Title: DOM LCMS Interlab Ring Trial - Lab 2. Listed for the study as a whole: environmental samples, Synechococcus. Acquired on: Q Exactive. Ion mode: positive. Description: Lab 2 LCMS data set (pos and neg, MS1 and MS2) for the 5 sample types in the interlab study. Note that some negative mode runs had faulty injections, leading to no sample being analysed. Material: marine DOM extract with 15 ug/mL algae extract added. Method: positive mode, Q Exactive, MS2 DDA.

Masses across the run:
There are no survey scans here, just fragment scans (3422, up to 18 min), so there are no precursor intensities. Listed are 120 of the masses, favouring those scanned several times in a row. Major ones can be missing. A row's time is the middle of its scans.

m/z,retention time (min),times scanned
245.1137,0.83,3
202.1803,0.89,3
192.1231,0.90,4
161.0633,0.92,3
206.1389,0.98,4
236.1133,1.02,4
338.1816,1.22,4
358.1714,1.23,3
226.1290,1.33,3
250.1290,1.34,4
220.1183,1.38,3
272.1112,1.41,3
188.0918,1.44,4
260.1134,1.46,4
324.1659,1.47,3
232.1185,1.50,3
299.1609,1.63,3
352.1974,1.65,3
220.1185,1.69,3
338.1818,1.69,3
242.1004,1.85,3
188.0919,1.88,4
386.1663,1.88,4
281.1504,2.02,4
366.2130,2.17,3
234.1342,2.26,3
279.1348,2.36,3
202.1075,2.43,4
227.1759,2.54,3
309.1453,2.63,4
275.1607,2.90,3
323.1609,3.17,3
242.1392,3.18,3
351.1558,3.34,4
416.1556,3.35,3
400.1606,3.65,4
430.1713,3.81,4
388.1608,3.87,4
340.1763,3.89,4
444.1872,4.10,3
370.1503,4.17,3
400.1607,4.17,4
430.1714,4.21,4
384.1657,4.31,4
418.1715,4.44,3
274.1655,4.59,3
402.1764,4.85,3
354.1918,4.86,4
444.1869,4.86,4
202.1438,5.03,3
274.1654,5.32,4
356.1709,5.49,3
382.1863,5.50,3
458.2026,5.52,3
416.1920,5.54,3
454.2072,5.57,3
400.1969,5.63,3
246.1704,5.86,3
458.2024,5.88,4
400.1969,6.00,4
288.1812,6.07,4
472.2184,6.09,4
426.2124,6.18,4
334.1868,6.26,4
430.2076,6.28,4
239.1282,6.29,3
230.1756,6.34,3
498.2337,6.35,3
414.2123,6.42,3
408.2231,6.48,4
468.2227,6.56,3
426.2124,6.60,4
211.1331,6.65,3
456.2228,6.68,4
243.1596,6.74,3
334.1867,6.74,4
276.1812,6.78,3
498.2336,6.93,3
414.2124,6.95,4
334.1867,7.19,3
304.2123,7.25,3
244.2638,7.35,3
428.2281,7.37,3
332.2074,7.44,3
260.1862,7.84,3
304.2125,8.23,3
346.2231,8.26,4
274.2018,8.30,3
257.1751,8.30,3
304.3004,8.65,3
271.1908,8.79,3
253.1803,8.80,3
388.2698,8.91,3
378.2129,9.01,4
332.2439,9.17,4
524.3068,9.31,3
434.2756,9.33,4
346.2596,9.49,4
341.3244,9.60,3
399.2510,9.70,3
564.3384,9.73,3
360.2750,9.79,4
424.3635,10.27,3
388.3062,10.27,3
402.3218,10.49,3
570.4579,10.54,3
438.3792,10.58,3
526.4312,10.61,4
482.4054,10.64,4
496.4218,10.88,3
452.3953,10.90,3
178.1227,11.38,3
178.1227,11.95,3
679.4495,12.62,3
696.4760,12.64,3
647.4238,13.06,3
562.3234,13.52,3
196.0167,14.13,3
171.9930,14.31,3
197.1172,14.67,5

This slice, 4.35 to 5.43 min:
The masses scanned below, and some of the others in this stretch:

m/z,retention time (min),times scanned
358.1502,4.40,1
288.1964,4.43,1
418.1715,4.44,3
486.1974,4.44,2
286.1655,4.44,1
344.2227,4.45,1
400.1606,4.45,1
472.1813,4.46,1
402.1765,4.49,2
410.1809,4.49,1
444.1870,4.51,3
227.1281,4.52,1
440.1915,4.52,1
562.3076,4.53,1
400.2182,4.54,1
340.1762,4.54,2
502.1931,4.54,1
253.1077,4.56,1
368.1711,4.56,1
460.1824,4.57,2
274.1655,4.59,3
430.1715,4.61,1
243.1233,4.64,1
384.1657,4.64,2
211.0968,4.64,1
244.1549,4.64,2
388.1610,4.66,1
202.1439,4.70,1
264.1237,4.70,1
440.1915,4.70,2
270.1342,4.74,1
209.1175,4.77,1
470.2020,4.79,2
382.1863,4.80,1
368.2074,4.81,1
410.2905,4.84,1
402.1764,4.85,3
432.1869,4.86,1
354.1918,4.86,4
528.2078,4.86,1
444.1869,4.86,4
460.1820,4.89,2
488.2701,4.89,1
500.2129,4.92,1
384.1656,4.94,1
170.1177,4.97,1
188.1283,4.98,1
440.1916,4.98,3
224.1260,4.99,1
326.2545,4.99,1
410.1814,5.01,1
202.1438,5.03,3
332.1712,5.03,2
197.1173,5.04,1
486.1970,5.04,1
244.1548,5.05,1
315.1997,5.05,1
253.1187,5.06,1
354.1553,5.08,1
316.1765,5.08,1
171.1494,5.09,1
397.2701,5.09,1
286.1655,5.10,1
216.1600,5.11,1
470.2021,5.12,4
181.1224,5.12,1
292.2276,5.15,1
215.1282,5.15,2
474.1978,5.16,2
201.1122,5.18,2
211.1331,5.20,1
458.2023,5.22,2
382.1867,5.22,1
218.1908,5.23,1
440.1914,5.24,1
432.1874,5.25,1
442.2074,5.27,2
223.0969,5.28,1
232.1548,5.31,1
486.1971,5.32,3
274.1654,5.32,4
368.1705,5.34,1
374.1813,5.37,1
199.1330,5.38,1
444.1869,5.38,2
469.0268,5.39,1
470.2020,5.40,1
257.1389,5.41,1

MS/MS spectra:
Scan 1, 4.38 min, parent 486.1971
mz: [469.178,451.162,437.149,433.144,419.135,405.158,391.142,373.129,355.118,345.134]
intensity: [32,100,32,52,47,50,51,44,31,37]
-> Likely formula C22H28O11 ([M+NH4]+, ion C22H32NO11+).

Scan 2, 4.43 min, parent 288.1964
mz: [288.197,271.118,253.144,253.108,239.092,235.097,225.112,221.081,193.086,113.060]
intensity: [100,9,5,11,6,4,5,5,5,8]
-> Tentative composition C18H26NO2+.

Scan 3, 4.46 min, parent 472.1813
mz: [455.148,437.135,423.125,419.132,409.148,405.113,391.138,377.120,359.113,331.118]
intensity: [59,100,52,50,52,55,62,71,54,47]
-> The ion is C21H30NO11+.

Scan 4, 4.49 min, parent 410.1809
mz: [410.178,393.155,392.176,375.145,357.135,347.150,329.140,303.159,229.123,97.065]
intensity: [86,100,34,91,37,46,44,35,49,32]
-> By mass alone: 97.065 C6H9O+. Ranked ion formulas (unconfirmed): C20H28NO8+ 0.27.

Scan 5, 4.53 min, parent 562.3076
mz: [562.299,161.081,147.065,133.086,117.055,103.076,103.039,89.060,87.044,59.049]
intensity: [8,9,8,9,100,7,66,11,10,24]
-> Tentatively COC(=O)COCCOCCOCCOCCOCCOCCOCCOCCOCCOCC(=O)O (C23H44O14, [M+NH4]+). Estimated probability 0.60. Likely class: Carboxylic acids and derivatives.
Structure candidates for C23H44O14 [M+NH4]+, most likely first: COC(=O)COCCOCCOCCOCCOCCOCCOCCOCCOCCOCC(=O)O 0.60; something else 0.40
Peaks: 161.081: C7H13O4+; 147.065: C6H11O4+; 133.086: C6H13O3+; 117.055: C5H9O3+; 103.076: C5H11O2+; 103.039: C4H7O3+; 89.060: C4H9O2+; 87.044: C4H7O2+; 59.049: C3H7O+

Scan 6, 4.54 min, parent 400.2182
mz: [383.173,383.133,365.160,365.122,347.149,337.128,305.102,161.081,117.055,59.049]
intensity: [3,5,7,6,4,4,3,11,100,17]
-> Tentatively COC(=O)COCCOCCOCCOCCOCCOCC(=O)OC or a related isomer (C16H30O10, [M+NH4]+). Estimated probability 0.51. Likely class: Carboxylic acids and derivatives.
Structure candidates for C16H30O10 [M+NH4]+, most likely first: COC(=O)COCCOCCOCCOCCOCCOCC(=O)OC 0.07; O=C(O)CCOCCOCCOCCOCCOCCOCCC(=O)O 0.07; something else 0.86
Peaks: 161.081: C7H13O4+; 117.055: C5H9O3+; 59.049: C3H7O+

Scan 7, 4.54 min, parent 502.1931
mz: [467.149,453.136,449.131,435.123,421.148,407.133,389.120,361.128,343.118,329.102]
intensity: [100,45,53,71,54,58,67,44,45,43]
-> Likely formula C22H28O12 ([M+NH4]+, ion C22H32NO12+).

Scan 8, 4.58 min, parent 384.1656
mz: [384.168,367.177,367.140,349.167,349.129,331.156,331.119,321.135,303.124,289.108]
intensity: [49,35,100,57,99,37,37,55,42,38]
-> Likely formula C18H22O8 ([M+NH4]+, ion C18H26NO8+).

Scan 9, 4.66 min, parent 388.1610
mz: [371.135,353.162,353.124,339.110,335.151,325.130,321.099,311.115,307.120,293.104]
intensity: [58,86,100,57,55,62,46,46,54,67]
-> Tentative composition C17H26NO9+. Another ion of the same compound would help confirm this.

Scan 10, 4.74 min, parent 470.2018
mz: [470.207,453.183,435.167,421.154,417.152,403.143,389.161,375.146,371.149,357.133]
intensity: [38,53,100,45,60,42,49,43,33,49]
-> The ion is C22H32NO10+.

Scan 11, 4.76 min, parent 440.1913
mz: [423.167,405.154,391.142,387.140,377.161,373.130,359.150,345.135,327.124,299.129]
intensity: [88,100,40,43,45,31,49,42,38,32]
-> Likely formula C21H26O9 ([M+NH4]+, ion C21H30NO9+).

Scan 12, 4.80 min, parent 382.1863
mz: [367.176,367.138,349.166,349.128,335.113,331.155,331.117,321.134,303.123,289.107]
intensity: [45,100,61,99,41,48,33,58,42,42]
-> Tentative composition C19H28NO7+. Estimated probability 0.85.
Peaks: 321.134: C17H21O6+ (C2H7NO lost); 303.123: C17H19O5+; 289.107: C16H17O5+

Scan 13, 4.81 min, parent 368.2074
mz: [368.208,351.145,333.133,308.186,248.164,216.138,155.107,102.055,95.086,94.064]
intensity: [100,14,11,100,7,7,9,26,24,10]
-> Likely formula C19H29NO6 ([M+H]+, ion C19H30NO6+). Estimated probability 0.79.
Peaks: 368.208: C19H30NO6+ precursor; 308.186: C17H26NO4+ (C2H4O2 lost); 248.164: C15H22NO2+ (C4H8O4 lost); 216.138: C14H18NO+ (C5H12O5 lost); 155.107: C9H15O2+; 102.055: C4H8NO2+; 95.086: C7H11+; 94.064: C6H8N+

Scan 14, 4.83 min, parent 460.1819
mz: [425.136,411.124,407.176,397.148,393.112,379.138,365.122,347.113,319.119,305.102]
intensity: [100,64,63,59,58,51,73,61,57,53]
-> The ion is C20H30NO11+.

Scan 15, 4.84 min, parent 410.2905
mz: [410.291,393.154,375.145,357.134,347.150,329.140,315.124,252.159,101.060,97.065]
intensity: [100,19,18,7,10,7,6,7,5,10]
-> Tentative composition C23H40NO5+.

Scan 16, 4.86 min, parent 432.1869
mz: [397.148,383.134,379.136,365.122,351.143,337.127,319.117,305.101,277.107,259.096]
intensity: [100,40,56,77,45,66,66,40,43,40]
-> Likely formula C19H26O10 ([M+NH4]+, ion C19H30NO10+). Estimated probability 0.91.
Peaks: 383.134: C18H23O9+; 351.143: C18H23O7+; 337.127: C17H21O7+; 305.101: C16H17O6+

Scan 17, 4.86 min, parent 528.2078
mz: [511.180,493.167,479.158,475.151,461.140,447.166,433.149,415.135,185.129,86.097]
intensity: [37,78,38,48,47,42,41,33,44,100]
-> The ion is C24H34NO12+. This scan alone may not settle the call.

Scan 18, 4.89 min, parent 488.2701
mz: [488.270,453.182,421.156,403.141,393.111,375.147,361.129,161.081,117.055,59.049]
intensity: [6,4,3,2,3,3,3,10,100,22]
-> Likely formula C20H38O12 ([M+NH4]+, ion C20H42NO12+). Estimated probability 0.89. Likely class: Carboxylic acids and derivatives.
Structure candidates for C20H38O12 [M+NH4]+, most likely first: COC(=O)COCCOCCOCCOCCOCCOCCOCCOCC(=O)OC 0.46; O=C(O)CCOCCOCCOCCOCCOCCOCCOCCOCCC(=O)O 0.08; something else 0.46
Peaks: 488.270: C20H42NO12+ precursor; 161.081: C7H13O4+; 117.055: C5H9O3+; 59.049: C3H7O+

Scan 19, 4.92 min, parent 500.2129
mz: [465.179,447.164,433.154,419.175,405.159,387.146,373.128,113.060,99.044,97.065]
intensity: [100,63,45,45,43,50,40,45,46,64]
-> Likely formula C23H30O11 ([M+NH4]+, ion C23H34NO11+). Estimated probability 0.97.
Peaks: 447.164: C23H27O9+ (2 H2O + NH3 lost); 373.128: C20H21O7+; 113.060: C6H9O2+; 99.044: C5H7O2+; 97.065: C6H9O+

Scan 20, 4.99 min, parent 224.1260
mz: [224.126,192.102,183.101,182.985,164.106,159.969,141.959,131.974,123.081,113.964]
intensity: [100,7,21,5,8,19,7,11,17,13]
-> Reads as inorganic or metal-containing ion. This scan alone may not settle the call. Estimated probability 0.78.

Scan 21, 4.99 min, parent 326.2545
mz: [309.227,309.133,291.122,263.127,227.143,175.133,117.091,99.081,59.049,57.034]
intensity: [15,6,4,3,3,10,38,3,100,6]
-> Tentatively PPG (5), CC(O)COC(C)COC(C)COC(C)COC(C)CO (C15H32O6, [M+NH4]+). Estimated probability 0.52. Likely class: Organooxygen compounds.
Structure candidates for C15H32O6 [M+NH4]+, most likely first: PPG (5), CC(O)COC(C)COC(C)COC(C)COC(C)CO 0.52; OCCCOCCCOCCCOCCCOCCCO 0.09; CC(O)COCC(C)OC(C)COCC(C)OC(C)CO 0.03; something else 0.36
Peaks: 309.227: C15H33O6+ (NH3 lost); 175.133: C9H19O3+; 117.091: C6H13O2+; 59.049: C3H7O+; 57.034: C3H5O+

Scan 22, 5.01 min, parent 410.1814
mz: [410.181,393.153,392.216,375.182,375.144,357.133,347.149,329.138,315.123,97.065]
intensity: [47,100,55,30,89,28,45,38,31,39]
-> The ion is C20H28NO8+. Estimated probability 0.99.
Peaks: 410.181: C20H28NO8+ precursor; 375.144: C20H23O7+ (H2O + NH3 lost); 357.133: C20H21O6+ (2 H2O + NH3 lost); 347.149: C19H23O6+ (CH5NO2 lost); 329.138: C19H21O5+; 315.123: C18H19O5+; 97.065: C6H9O+

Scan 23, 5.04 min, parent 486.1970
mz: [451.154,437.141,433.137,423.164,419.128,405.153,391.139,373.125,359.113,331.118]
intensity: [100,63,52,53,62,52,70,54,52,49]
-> Likely formula C22H28O11 ([M+NH4]+, ion C22H32NO11+).

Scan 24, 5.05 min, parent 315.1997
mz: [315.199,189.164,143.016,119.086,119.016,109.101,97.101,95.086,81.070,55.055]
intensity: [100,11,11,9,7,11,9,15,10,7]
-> Ranked ion formulas (unconfirmed): C17H31O3S+ 0.55. Under C17H31O3S+: assigned ions: 189.164 C14H21+, 143.016 C6H7O2S+, 119.086 C9H11+, 119.016 C4H7O2S+, 109.101 C8H13+, 97.101 C7H13+, 95.086 C7H11+, 81.070 C6H9+, 55.055 C4H7+.

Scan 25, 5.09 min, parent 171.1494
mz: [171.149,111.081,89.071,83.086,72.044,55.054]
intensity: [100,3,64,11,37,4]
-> Likely formula C9H18N2O ([M+H]+, ion C9H19N2O+). Estimated probability 0.90.
Structure candidates for C9H18N2O [M+H]+, most likely first: 3-Cyclohexyl-1,1-dimethylurea, CN(C)C(=O)NC1CCCCC1 0.28; something else 0.72
Peaks: 171.149: C9H19N2O+ precursor; 89.071: C3H9N2O+ (C6H10 lost); 83.086: C6H11+ (C3H8N2O lost); 72.044: C3H6NO+ (C6H13N lost); 55.054: C4H7+ (C5H12N2O lost)

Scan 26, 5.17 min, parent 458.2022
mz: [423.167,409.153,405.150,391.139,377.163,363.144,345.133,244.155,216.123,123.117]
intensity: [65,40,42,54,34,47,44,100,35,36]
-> Tentative composition C21H32NO10+. Estimated probability 0.75.
Peaks: 391.139: C20H23O8+; 363.144: C19H23O7+; 345.133: C19H21O6+; 244.155: C12H22NO4+; 216.123: C10H18NO4+; 123.117: C9H15+

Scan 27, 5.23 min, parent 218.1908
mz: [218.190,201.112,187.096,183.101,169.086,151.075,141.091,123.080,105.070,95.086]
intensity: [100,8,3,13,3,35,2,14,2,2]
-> By mass alone: 105.070 C8H9+, 95.086 C7H11+.

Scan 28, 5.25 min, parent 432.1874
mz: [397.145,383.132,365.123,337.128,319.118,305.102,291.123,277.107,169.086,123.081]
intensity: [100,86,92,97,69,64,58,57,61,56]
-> Likely formula C19H26O10 ([M+NH4]+, ion C19H30NO10+). Estimated probability 0.90.
Peaks: 365.123: C18H21O8+; 337.128: C17H21O7+; 319.118: C17H19O6+; 305.102: C16H17O6+; 291.123: C16H19O5+; 169.086: C9H13O3+

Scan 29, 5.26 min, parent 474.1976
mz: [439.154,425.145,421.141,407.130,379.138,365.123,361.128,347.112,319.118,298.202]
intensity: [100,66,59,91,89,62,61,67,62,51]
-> The ion is C21H32NO11+. Estimated probability 0.97.
Peaks: 425.145: C20H25O10+; 379.138: C19H23O8+; 365.123: C18H21O8+; 361.128: C19H21O7+; 347.112: C18H19O7+; 298.202: C16H28NO4+ (C5H4O7 lost)

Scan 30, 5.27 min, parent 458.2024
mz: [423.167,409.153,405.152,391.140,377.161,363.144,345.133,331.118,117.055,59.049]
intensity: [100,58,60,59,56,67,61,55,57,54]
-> The ion is C21H32NO10+.

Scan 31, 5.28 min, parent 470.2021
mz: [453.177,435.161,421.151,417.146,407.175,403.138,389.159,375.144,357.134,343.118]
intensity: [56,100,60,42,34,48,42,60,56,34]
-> Likely formula C22H28O10 ([M+NH4]+, ion C22H32NO10+). Estimated probability 0.94.
Peaks: 453.177: C22H29O10+ (NH3 lost); 403.138: C21H23O8+; 389.159: C21H25O7+; 375.144: C20H23O7+; 357.134: C20H21O6+; 343.118: C19H19O6+

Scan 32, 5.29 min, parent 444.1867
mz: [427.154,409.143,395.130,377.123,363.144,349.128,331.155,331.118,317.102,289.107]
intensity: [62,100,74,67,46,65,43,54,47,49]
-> Likely formula C20H26O10 ([M+NH4]+, ion C20H30NO10+). Estimated probability 0.94.
Peaks: 377.123: C19H21O8+; 363.144: C19H23O7+; 349.128: C18H21O7+; 331.155: C19H23O5+; 331.118: C18H19O6+; 317.102: C17H17O6+

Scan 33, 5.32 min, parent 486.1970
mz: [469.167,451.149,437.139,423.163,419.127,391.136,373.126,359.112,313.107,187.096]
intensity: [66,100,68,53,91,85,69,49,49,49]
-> Likely formula C22H28O11 ([M+NH4]+, ion C22H32NO11+).

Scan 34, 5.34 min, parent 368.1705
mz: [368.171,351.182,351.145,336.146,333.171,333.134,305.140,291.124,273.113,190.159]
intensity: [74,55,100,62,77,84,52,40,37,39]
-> Tentative composition C18H26NO7+. This scan alone may not settle the call.

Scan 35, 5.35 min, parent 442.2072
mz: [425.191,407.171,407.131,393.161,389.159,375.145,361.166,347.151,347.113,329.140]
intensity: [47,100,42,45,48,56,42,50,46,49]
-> Likely formula C21H28O9 ([M+NH4]+, ion C21H32NO9+).

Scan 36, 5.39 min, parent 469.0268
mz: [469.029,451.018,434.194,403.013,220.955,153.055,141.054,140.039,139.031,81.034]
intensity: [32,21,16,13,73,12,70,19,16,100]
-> By mass alone: 141.054 C7H9O3+, 81.034 C5H5O+.

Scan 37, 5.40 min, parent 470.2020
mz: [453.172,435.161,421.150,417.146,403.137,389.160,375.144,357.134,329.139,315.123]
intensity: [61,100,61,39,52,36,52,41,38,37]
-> Likely formula C22H28O10 ([M+NH4]+, ion C22H32NO10+). Estimated probability 0.92.
Peaks: 421.150: C21H25O9+; 389.160: C21H25O7+; 375.144: C20H23O7+; 357.134: C20H21O6+; 329.139: C19H21O5+

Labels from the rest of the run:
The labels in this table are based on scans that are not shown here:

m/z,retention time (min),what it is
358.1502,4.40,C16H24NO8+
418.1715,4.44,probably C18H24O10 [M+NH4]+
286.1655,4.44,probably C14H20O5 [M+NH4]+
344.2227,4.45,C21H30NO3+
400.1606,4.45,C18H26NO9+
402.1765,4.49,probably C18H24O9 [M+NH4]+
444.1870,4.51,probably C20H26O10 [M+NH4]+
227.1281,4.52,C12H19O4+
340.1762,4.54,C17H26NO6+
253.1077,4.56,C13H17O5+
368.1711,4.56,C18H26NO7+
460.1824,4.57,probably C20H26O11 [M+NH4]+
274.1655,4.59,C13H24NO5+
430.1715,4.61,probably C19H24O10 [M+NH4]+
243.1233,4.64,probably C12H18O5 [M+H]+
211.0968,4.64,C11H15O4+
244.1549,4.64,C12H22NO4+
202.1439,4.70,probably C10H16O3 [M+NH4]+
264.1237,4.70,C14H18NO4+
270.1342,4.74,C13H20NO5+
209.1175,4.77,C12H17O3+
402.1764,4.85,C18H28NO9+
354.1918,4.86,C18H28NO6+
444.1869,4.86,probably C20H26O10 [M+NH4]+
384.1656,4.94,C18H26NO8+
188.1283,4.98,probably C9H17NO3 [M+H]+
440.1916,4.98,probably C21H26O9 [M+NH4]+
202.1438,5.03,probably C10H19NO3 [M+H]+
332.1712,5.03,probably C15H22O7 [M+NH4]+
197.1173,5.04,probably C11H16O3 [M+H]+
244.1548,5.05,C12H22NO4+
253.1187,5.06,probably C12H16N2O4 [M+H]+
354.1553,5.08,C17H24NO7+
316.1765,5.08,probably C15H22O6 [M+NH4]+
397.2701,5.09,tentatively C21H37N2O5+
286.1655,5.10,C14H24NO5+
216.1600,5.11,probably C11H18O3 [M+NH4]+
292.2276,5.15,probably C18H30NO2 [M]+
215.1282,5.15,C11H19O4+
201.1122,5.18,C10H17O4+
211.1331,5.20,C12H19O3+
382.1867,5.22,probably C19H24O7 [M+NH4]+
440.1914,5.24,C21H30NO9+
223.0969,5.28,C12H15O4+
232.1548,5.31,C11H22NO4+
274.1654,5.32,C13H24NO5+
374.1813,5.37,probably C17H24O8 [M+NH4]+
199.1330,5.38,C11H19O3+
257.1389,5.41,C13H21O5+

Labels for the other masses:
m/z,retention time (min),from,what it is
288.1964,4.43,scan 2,tentatively C18H26NO2+
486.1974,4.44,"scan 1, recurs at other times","probably C22H28O11 [M+NH4]+ (perhaps background, or a peak's tail)"
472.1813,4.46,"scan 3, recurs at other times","probably C21H30NO11+ (perhaps background, or a peak's tail)"
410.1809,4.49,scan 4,unknown
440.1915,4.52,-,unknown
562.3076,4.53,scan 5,"tentatively COC(=O)COCCOCCOCCOCCOCCOCCOCCOCCOCCOCC(=O)O, C23H44O14 [M+NH4]+, usually a lab contaminant"
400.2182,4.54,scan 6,"tentatively COC(=O)COCCOCCOCCOCCOCCOCC(=O)OC or an isomer, C16H30O10 [M+NH4]+, usually a lab contaminant"
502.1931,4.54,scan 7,probably C22H28O12 [M+NH4]+
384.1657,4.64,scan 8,probably C18H22O8 [M+NH4]+
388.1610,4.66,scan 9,tentatively C17H26NO9+
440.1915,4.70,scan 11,probably C21H26O9 [M+NH4]+
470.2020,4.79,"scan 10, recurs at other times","probably C22H32NO10+ (perhaps background, or a peak's tail)"
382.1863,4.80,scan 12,tentatively C19H28NO7+
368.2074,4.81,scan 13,probably C19H29NO6 [M+H]+
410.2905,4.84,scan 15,tentatively C23H40NO5+
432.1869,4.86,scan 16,probably C19H26O10 [M+NH4]+
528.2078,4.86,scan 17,probably C24H34NO12+
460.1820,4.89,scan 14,probably C20H30NO11+
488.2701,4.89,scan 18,probably C20H38O12 [M+NH4]+
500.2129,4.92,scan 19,probably C23H30O11 [M+NH4]+
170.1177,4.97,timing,probably [M+H-H2O]+ of the molecule that gives 188.1283 (C9H17NO3)
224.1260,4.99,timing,probably [M+Na]+ of the molecule that gives 202.1438 (C10H19NO3)
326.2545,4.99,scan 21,"tentatively PPG (5), C15H32O6 [M+NH4]+, usually a lab contaminant"
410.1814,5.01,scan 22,C20H28NO8+
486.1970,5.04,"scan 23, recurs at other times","probably C22H28O11 [M+NH4]+ (perhaps background, or a peak's tail)"
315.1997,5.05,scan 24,unknown
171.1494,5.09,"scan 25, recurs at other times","probably C9H18N2O [M+H]+ (perhaps background, or a peak's tail)"
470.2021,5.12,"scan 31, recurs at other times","probably C22H28O10 [M+NH4]+ (perhaps background, or a peak's tail)"
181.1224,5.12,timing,probably [M+H-H2O]+ of the molecule that gives 216.1600 (C11H18O3)
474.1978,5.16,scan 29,C21H32NO11+
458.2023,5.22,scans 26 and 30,tentatively C21H32NO10+
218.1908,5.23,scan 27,unknown
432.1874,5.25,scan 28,probably C19H26O10 [M+NH4]+
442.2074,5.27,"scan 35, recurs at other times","probably C21H28O9 [M+NH4]+ (perhaps background, or a peak's tail)"
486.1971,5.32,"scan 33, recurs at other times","probably C22H28O11 [M+NH4]+ (perhaps background, or a peak's tail)"
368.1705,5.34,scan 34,tentatively C18H26NO7+
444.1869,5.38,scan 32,probably C20H26O10 [M+NH4]+
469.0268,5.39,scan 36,unknown
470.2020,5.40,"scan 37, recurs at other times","probably C22H28O10 [M+NH4]+ (perhaps background, or a peak's tail)"

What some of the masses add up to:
- At 4.98 min, 2 masses probably come from one molecule, C9H17NO3: 188.1283 [M+H]+ and 170.1177 [M+H-H2O]+.
- At 5.03 min, 2 masses probably come from one molecule, C10H19NO3: 202.1438 [M+H]+ and 224.1260 [M+Na]+.
- At 5.11 min, 2 masses probably come from one molecule, C11H18O3: 216.1600 [M+NH4]+ and 181.1224 [M+H-H2O]+.